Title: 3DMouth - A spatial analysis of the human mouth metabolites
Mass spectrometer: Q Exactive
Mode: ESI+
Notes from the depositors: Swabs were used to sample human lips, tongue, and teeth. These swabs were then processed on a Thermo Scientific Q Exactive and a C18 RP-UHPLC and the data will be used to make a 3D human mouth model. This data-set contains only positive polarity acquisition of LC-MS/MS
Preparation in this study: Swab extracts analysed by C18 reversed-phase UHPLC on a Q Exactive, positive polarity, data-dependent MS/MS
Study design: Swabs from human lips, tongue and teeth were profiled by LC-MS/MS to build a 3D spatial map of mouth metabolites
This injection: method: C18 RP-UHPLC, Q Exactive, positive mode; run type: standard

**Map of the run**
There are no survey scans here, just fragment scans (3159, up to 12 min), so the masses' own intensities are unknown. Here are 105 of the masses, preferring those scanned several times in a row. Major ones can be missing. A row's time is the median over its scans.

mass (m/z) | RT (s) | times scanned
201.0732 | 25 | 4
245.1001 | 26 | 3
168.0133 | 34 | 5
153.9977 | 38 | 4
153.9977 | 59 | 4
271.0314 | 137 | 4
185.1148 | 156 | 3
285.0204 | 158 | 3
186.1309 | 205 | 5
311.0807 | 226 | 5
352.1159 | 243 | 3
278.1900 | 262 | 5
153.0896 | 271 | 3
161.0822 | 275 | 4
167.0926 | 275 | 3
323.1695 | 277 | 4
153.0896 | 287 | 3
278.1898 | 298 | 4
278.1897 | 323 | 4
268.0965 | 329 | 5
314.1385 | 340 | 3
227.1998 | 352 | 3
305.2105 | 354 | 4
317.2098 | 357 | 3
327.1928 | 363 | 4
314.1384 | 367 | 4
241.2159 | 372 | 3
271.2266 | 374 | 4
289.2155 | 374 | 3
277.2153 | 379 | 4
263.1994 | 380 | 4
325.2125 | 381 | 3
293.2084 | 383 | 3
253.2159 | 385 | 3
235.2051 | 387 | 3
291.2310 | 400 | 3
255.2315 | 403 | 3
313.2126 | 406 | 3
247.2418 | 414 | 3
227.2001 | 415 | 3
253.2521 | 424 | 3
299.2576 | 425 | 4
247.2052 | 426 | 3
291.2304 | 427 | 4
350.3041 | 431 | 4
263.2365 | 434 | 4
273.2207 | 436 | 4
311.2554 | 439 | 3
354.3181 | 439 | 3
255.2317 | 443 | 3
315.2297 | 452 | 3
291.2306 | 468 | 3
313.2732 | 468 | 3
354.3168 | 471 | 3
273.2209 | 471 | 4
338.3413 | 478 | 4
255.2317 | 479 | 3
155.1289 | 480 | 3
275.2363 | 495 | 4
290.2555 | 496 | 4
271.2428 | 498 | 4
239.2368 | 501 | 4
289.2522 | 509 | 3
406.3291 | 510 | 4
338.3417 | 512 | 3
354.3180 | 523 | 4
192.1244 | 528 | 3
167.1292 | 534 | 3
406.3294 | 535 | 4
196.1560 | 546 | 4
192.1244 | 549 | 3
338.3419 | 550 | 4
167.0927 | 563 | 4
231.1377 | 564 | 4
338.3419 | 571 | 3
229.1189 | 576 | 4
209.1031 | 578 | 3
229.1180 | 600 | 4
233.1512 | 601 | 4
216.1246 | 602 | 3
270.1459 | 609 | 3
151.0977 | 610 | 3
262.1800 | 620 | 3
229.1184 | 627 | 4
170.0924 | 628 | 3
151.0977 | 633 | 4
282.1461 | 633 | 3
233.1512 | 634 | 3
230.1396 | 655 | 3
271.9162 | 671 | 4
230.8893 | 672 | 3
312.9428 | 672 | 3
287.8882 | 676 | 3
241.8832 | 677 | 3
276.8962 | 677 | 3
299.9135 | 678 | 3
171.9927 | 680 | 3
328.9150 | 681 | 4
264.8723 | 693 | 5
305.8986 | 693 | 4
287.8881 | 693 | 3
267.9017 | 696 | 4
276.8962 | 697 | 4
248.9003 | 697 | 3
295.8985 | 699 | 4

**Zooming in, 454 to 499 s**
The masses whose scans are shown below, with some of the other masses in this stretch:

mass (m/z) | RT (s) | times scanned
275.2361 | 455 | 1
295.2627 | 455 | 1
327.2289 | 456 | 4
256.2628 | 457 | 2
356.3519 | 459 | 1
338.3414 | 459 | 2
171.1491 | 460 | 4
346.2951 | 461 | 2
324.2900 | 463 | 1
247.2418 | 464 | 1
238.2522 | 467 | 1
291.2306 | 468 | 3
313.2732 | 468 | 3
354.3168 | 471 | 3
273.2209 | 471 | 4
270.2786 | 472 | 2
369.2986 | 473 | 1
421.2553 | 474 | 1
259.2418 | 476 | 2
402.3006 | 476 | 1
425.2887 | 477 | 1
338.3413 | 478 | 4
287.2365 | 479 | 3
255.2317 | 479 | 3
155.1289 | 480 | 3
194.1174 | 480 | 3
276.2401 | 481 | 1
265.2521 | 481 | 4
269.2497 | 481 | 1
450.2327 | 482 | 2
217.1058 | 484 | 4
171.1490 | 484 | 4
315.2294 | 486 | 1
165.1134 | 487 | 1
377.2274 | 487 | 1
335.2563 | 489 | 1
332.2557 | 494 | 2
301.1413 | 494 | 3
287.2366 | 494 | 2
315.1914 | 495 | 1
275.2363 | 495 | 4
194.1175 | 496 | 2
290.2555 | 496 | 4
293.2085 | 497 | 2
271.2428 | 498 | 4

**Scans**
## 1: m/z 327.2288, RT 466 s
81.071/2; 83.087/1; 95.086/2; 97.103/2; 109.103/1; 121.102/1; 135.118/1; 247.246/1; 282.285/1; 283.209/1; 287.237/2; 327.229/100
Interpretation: The ion is C20H32NaO2+. Another ion of the same compound would help confirm this. Confidence 0.98.
Peaks: 81.071 C6H9+; 83.087 C6H11+; 95.086 C7H11+; 109.103 C8H13+; 121.102 C9H13+; 135.118 C10H15+; 327.229 C20H32NaO2+ precursor

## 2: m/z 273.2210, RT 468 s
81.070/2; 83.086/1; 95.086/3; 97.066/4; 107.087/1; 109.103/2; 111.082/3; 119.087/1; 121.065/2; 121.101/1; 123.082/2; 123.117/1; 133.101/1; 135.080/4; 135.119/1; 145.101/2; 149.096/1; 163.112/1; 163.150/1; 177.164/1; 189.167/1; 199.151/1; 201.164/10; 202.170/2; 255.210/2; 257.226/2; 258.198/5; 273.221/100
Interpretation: Ion C19H29O+, likely [M+H]+ of C19H28O; structure open. Confidence 0.91.
Peaks: 81.070 C6H9+; 83.086 C6H11+; 95.086 C7H11+; 121.065 C8H9O+; 121.101 C9H13+; 123.117 C9H15+; 133.101 C10H13+; 135.080 C9H11O+; 145.101 C11H13+; 149.096 C10H13O+; 163.112 C11H15O+; 177.164 C13H21+ (loss of C6H8O); 201.164 C15H21+ (loss of C4H8O); 255.210 C19H27+ (loss of H2O); 258.198 C18H26O+•; 273.221 C19H29O+ precursor

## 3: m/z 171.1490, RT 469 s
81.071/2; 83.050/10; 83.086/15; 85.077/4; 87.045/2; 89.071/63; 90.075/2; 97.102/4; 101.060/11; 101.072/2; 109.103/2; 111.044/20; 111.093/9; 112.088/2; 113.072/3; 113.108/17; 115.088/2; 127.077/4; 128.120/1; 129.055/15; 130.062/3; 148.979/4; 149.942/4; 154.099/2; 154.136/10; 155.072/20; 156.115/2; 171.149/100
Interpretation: Ion C9H19N2O+, likely [M+H]+ of C9H18N2O; structure open. Confidence 0.94.
Peaks: 83.050 C5H7O+ (loss of C4H12N2); 83.086 C6H11+ (loss of C3H8N2O); 85.077 C4H9N2+ (loss of C5H10O); 89.071 C3H9N2O+ (loss of C6H10); 97.102 C7H13+ (loss of C2H6N2O); 113.072 C5H9N2O+ (loss of C4H10); 113.108 C6H13N2+ (loss of C3H6O); 171.149 C9H19N2O+ precursor

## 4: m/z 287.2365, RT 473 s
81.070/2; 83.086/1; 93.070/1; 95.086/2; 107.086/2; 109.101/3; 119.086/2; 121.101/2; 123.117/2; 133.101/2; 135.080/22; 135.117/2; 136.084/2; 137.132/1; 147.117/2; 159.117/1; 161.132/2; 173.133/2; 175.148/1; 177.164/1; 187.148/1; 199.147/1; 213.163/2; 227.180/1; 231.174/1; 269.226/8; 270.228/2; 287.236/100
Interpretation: The ion is C20H31O+. Confidence 1.00.
Peaks: 81.070 C6H9+; 83.086 C6H11+; 93.070 C7H9+; 95.086 C7H11+; 107.086 C8H11+; 109.101 C8H13+; 119.086 C9H11+; 121.101 C9H13+; 123.117 C9H15+; 133.101 C10H13+; 135.080 C9H11O+; 135.117 C10H15+; 137.132 C10H17+; 147.117 C11H15+; 159.117 C12H15+; 161.132 C12H17+; 173.133 C13H17+; 175.148 C13H19+; 177.164 C13H21+; 187.148 C14H19+; 227.180 C17H23+ (loss of C3H8O); 231.174 C16H23O+ (loss of C4H8); 287.236 C20H31O+ precursor

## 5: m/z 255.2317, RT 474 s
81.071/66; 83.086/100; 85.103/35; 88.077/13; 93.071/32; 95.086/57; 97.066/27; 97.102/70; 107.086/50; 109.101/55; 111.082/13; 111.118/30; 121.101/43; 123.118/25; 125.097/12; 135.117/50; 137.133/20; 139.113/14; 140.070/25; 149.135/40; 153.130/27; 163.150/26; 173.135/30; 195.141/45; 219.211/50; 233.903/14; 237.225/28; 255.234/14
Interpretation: The ion is C16H31O2+. Confidence 1.00. Class: Fatty Acyls.
Peaks: 81.071 C6H9+; 83.086 C6H11+; 95.086 C7H11+; 97.102 C7H13+; 107.086 C8H11+; 109.101 C8H13+; 111.082 C7H11O+; 121.101 C9H13+; 123.118 C9H15+; 125.097 C8H13O+; 135.117 C10H15+; 137.133 C10H17+; 139.113 C9H15O+; 219.211 C16H27+ (loss of 2 H2O); 255.234 C16H31O2+ precursor

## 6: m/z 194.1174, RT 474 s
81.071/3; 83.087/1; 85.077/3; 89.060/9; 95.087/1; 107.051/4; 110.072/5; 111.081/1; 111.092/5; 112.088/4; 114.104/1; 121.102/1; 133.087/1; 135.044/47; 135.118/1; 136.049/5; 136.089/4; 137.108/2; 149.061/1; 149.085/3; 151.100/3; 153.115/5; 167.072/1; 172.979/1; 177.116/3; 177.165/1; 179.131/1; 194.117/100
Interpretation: The ion is C11H16NO2+. Confidence 0.99.
Peaks: 135.044 C8H7O2+ (loss of C3H9N); 194.117 C11H16NO2+ precursor

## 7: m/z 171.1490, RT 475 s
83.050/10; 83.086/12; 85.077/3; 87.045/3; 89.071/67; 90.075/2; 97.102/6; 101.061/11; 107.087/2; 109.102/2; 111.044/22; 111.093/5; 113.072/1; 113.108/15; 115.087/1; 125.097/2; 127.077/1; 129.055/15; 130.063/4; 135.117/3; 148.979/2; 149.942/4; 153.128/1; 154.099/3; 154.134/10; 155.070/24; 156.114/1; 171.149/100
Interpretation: Ion C9H19N2O+, likely [M+H]+ of C9H18N2O; structure open. Confidence 0.94.
Peaks: 83.050 C5H7O+ (loss of C4H12N2); 83.086 C6H11+ (loss of C3H8N2O); 89.071 C3H9N2O+ (loss of C6H10); 97.102 C7H13+ (loss of C2H6N2O); 113.108 C6H13N2+ (loss of C3H6O); 171.149 C9H19N2O+ precursor

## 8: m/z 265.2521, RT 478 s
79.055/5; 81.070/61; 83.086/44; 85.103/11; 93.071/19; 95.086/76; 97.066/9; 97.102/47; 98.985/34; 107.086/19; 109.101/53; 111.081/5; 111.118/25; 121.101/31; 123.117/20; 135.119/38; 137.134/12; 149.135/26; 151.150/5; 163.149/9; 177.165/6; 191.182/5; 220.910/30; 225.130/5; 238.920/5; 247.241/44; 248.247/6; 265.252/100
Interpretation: The ion is C18H33O+. Confidence 1.00.
Peaks: 79.055 C6H7+; 81.070 C6H9+; 83.086 C6H11+; 93.071 C7H9+; 95.086 C7H11+; 97.066 C6H9O+; 97.102 C7H13+; 107.086 C8H11+; 109.101 C8H13+; 111.081 C7H11O+; 121.101 C9H13+; 123.117 C9H15+; 163.149 C12H19+; 177.165 C13H21+ (loss of C5H12O); 265.252 C18H33O+ precursor

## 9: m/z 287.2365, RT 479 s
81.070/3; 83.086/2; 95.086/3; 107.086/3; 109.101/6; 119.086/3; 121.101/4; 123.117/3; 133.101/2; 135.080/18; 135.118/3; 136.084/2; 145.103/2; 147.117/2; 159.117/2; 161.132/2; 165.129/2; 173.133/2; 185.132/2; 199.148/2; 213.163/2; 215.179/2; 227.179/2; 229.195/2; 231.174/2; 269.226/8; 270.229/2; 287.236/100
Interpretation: The ion is C20H31O+. Confidence 1.00.
Peaks: 81.070 C6H9+; 83.086 C6H11+; 95.086 C7H11+; 107.086 C8H11+; 109.101 C8H13+; 119.086 C9H11+; 121.101 C9H13+; 123.117 C9H15+; 133.101 C10H13+; 135.080 C9H11O+; 147.117 C11H15+; 159.117 C12H15+; 161.132 C12H17+; 173.133 C13H17+; 185.132 C14H17+; 199.148 C15H19+ (loss of C5H12O); 213.163 C16H21+ (loss of C4H10O); 215.179 C16H23+ (loss of C4H8O); 229.195 C17H25+ (loss of C3H6O); 231.174 C16H23O+ (loss of C4H8); 287.236 C20H31O+ precursor

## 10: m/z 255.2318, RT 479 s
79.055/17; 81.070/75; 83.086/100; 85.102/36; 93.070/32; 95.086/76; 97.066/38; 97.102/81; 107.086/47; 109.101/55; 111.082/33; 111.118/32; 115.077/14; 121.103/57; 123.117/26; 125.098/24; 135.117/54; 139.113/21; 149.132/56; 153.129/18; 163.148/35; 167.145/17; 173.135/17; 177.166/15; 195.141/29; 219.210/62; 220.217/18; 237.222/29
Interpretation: The ion is C16H31O2+. Confidence 1.00. Class: Fatty Acyls.
Peaks: 79.055 C6H7+; 81.070 C6H9+; 83.086 C6H11+; 93.070 C7H9+; 95.086 C7H11+; 97.102 C7H13+; 107.086 C8H11+; 109.101 C8H13+; 123.117 C9H15+; 135.117 C10H15+; 139.113 C9H15O+; 219.210 C16H27+ (loss of 2 H2O); 237.222 C16H29O+ (loss of H2O)

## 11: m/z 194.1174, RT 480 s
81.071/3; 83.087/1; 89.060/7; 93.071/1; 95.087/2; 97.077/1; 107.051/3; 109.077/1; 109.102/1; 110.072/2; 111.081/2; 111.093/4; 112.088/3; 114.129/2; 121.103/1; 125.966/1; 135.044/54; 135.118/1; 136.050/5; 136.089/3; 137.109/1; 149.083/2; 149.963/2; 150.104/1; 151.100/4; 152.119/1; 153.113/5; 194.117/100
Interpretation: The ion is C11H16NO2+. Confidence 0.99.
Peaks: 81.071 C6H9+; 95.087 C7H11+ (loss of C4H5NO2); 107.051 C7H7O+ (loss of C4H9NO); 111.081 C7H11O+ (loss of C4H5NO); 135.044 C8H7O2+ (loss of C3H9N); 194.117 C11H16NO2+ precursor

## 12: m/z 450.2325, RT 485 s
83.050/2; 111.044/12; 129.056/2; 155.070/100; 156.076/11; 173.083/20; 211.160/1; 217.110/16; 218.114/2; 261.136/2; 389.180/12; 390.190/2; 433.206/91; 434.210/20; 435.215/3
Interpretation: The ion is C20H36NO10+. Confidence 0.99. Class: Carboxylic acids and derivatives.
Peaks: 111.044 C6H7O2+; 155.070 C8H11O3+; 173.083 C11H11NO+•; 217.110 C13H15NO2+•; 433.206 C20H33O10+ (loss of NH3)

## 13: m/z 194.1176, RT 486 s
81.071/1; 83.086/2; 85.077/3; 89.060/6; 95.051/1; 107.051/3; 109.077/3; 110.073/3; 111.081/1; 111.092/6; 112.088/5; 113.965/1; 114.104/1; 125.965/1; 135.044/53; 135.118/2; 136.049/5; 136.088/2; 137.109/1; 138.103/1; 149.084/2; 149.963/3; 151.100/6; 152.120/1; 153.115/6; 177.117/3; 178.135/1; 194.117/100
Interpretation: The ion is C11H16NO2+. Confidence 0.99.
Peaks: 135.044 C8H7O2+ (loss of C3H9N); 151.100 C9H13NO+•; 194.117 C11H16NO2+ precursor

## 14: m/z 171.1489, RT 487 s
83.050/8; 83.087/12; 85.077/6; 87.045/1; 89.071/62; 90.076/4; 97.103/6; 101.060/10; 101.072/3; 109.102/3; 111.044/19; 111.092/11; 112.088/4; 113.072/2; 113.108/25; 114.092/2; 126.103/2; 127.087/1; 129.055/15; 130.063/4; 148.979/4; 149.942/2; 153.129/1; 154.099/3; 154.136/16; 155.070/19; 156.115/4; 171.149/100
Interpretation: Ion C9H19N2O+, likely [M+H]+ of C9H18N2O; structure open. Confidence 0.94.
Peaks: 83.050 C5H7O+ (loss of C4H12N2); 85.077 C4H9N2+ (loss of C5H10O); 89.071 C3H9N2O+ (loss of C6H10); 101.072 C4H9N2O+ (loss of C5H10); 109.102 C8H13+ (loss of CH6N2O); 111.092 C6H11N2+ (loss of C3H8O); 113.108 C6H13N2+ (loss of C3H6O); 171.149 C9H19N2O+ precursor

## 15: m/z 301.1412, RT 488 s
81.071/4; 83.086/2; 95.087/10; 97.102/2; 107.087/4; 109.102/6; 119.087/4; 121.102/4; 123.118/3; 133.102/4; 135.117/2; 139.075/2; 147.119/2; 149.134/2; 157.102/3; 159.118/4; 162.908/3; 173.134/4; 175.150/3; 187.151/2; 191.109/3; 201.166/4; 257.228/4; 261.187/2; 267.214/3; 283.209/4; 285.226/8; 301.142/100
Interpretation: Ion C16H22NaO4+, likely [M+Na]+ of C16H22O4; structure open. Confidence 0.91. Class: Benzene and substituted derivatives. Another ion of the same compound would help confirm this.
Peaks: 81.071 C6H9+; 83.086 C6H11+; 95.087 C7H11+; 97.102 C7H13+; 107.087 C8H11+; 109.102 C8H13+; 119.087 C9H11+; 121.102 C9H13+; 133.102 C10H13+; 135.117 C10H15+; 139.075 C8H11O2+; 157.102 C12H13+; 159.118 C12H15+; 173.134 C13H17+; 301.142 C16H22NaO4+ precursor

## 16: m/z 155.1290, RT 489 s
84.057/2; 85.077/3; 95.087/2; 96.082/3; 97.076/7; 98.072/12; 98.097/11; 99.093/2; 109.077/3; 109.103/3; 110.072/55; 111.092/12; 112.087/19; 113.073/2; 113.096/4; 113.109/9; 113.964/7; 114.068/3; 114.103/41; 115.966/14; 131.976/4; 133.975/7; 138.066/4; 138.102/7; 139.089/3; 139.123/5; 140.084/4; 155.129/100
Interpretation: The ion is C7H15N4+. Confidence 0.99.
Peaks: 97.076 C5H9N2+ (loss of C2H6N2); 98.072 C4H8N3+ (loss of C3H7N); 98.097 C6H12N+ (loss of CH3N3); 99.093 C5H11N2+ (loss of C2H4N2); 110.072 C5H8N3+ (loss of C2H7N); 111.092 C6H11N2+ (loss of CH4N2); 112.087 C5H10N3+ (loss of C2H5N); 114.103 C5H12N3+ (loss of C2H3N); 138.102 C7H12N3+ (loss of NH3); 155.129 C7H15N4+ precursor

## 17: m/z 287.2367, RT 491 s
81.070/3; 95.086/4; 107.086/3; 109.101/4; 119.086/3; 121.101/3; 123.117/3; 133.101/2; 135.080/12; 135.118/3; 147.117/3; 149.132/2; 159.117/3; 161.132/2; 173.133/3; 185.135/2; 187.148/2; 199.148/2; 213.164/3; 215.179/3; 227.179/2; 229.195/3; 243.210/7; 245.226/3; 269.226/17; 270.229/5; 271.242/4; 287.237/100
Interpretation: The ion is C20H31O+. Confidence 1.00.
Peaks: 81.070 C6H9+; 95.086 C7H11+; 107.086 C8H11+; 109.101 C8H13+; 119.086 C9H11+; 121.101 C9H13+; 123.117 C9H15+; 133.101 C10H13+; 135.080 C9H11O+; 147.117 C11H15+; 149.132 C11H17+; 159.117 C12H15+; 161.132 C12H17+; 173.133 C13H17+; 187.148 C14H19+; 199.148 C15H19+ (loss of C5H12O); 213.164 C16H21+ (loss of C4H10O); 215.179 C16H23+ (loss of C4H8O); 243.210 C18H27+ (loss of C2H4O); 245.226 C18H29+ (loss of C2H2O); 269.226 C20H29+ (loss of H2O); 287.237 C20H31O+ precursor

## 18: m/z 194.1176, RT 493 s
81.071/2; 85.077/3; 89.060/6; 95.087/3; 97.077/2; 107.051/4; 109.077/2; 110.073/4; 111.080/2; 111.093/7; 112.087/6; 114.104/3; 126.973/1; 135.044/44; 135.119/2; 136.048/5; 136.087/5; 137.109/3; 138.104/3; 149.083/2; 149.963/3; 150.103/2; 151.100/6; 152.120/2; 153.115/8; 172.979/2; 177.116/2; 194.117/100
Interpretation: The ion is C11H16NO2+. Confidence 0.99.
Peaks: 81.071 C6H9+; 111.080 C7H11O+ (loss of C4H5NO); 135.044 C8H7O2+ (loss of C3H9N); 151.100 C9H13NO+•; 194.117 C11H16NO2+ precursor

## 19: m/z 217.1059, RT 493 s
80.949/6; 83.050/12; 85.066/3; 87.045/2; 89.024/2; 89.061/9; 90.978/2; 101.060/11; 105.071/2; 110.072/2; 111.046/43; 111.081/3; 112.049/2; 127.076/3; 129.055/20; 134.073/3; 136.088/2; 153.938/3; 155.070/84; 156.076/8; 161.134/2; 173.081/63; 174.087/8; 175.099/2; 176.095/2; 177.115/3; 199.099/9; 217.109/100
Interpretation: The ion is C10H17O5+. Confidence 0.99.
Peaks: 83.050 C5H7O+; 101.060 C5H9O2+; 129.055 C6H9O3+ (loss of C4H8O2); 155.070 C8H11O3+ (loss of C2H6O2); 173.081 C8H13O4+ (loss of C2H4O); 217.109 C10H17O5+ precursor

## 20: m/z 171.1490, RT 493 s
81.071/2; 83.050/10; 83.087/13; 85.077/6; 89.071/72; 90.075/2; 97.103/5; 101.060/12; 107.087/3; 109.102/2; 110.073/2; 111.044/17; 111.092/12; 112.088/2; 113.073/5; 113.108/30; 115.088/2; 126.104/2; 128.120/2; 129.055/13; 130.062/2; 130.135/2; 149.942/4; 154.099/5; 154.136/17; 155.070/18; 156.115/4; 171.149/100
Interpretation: Ion C9H19N2O+, likely [M+H]+ of C9H18N2O; structure open. Confidence 0.94.
Peaks: 83.050 C5H7O+ (loss of C4H12N2); 85.077 C4H9N2+ (loss of C5H10O); 89.071 C3H9N2O+ (loss of C6H10); 111.092 C6H11N2+ (loss of C3H8O); 113.108 C6H13N2+ (loss of C3H6O); 171.149 C9H19N2O+ precursor

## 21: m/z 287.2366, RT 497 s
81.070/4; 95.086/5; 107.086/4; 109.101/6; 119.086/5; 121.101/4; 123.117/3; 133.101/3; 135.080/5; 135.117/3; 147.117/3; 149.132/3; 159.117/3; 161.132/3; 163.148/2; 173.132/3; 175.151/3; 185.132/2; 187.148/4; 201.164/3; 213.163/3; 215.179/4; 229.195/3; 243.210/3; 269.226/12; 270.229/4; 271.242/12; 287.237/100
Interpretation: The ion is C20H31O+. Confidence 1.00.
Peaks: 81.070 C6H9+; 95.086 C7H11+; 107.086 C8H11+; 109.101 C8H13+; 119.086 C9H11+; 121.101 C9H13+; 123.117 C9H15+; 133.101 C10H13+; 135.080 C9H11O+; 135.117 C10H15+; 147.117 C11H15+; 149.132 C11H17+; 159.117 C12H15+; 161.132 C12H17+; 163.148 C12H19+; 173.132 C13H17+; 185.132 C14H17+; 187.148 C14H19+; 201.164 C15H21+ (loss of C5H10O); 213.163 C16H21+ (loss of C4H10O); 215.179 C16H23+ (loss of C4H8O); 229.195 C17H25+ (loss of C3H6O); 243.210 C18H27+ (loss of C2H4O); 269.226 C20H29+ (loss of H2O); 287.237 C20H31O+ precursor

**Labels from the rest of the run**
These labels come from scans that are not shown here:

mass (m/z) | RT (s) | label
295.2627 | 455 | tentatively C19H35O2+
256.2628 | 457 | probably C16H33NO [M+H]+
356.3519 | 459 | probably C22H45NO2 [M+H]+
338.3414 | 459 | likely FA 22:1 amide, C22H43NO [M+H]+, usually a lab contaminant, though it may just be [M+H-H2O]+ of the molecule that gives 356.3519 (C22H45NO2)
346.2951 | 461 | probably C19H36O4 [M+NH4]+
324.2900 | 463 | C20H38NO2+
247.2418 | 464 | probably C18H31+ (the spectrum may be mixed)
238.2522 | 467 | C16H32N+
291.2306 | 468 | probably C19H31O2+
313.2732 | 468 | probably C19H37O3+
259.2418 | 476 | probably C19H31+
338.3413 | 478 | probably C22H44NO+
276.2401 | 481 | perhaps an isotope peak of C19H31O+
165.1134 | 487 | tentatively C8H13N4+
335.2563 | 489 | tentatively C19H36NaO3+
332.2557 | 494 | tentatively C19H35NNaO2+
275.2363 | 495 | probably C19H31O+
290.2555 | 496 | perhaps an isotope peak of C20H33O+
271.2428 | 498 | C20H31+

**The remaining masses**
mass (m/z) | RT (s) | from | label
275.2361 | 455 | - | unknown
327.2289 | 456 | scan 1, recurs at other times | probably C20H32NaO2+ (perhaps background, or a peak's tail)
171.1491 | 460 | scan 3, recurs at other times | probably C9H18N2O [M+H]+ (perhaps background, or a peak's tail)
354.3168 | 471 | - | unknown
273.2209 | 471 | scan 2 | probably C19H28O [M+H]+
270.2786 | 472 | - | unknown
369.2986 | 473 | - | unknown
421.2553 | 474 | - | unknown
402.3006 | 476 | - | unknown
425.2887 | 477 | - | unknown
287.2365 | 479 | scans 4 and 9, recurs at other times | C20H31O+ (perhaps background, or a peak's tail)
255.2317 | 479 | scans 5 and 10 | C16H31O2+
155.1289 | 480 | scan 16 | C7H15N4+
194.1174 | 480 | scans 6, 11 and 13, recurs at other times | C11H16NO2+ (perhaps background, or a peak's tail)
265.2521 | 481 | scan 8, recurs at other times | C18H33O+ (perhaps background, or a peak's tail)
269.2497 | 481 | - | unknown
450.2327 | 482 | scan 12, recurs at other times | C20H36NO10+ (perhaps background, or a peak's tail)
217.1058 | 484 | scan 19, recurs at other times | C10H17O5+ (perhaps background, or a peak's tail)
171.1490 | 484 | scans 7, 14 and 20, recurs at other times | probably C9H18N2O [M+H]+ (perhaps background, or a peak's tail)
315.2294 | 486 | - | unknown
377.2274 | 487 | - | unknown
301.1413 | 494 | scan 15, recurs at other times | probably C16H22O4 [M+Na]+ (perhaps background, or a peak's tail)
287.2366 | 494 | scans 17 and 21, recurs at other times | C20H31O+ (perhaps background, or a peak's tail)
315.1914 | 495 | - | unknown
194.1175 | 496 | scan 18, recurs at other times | C11H16NO2+ (perhaps background, or a peak's tail)
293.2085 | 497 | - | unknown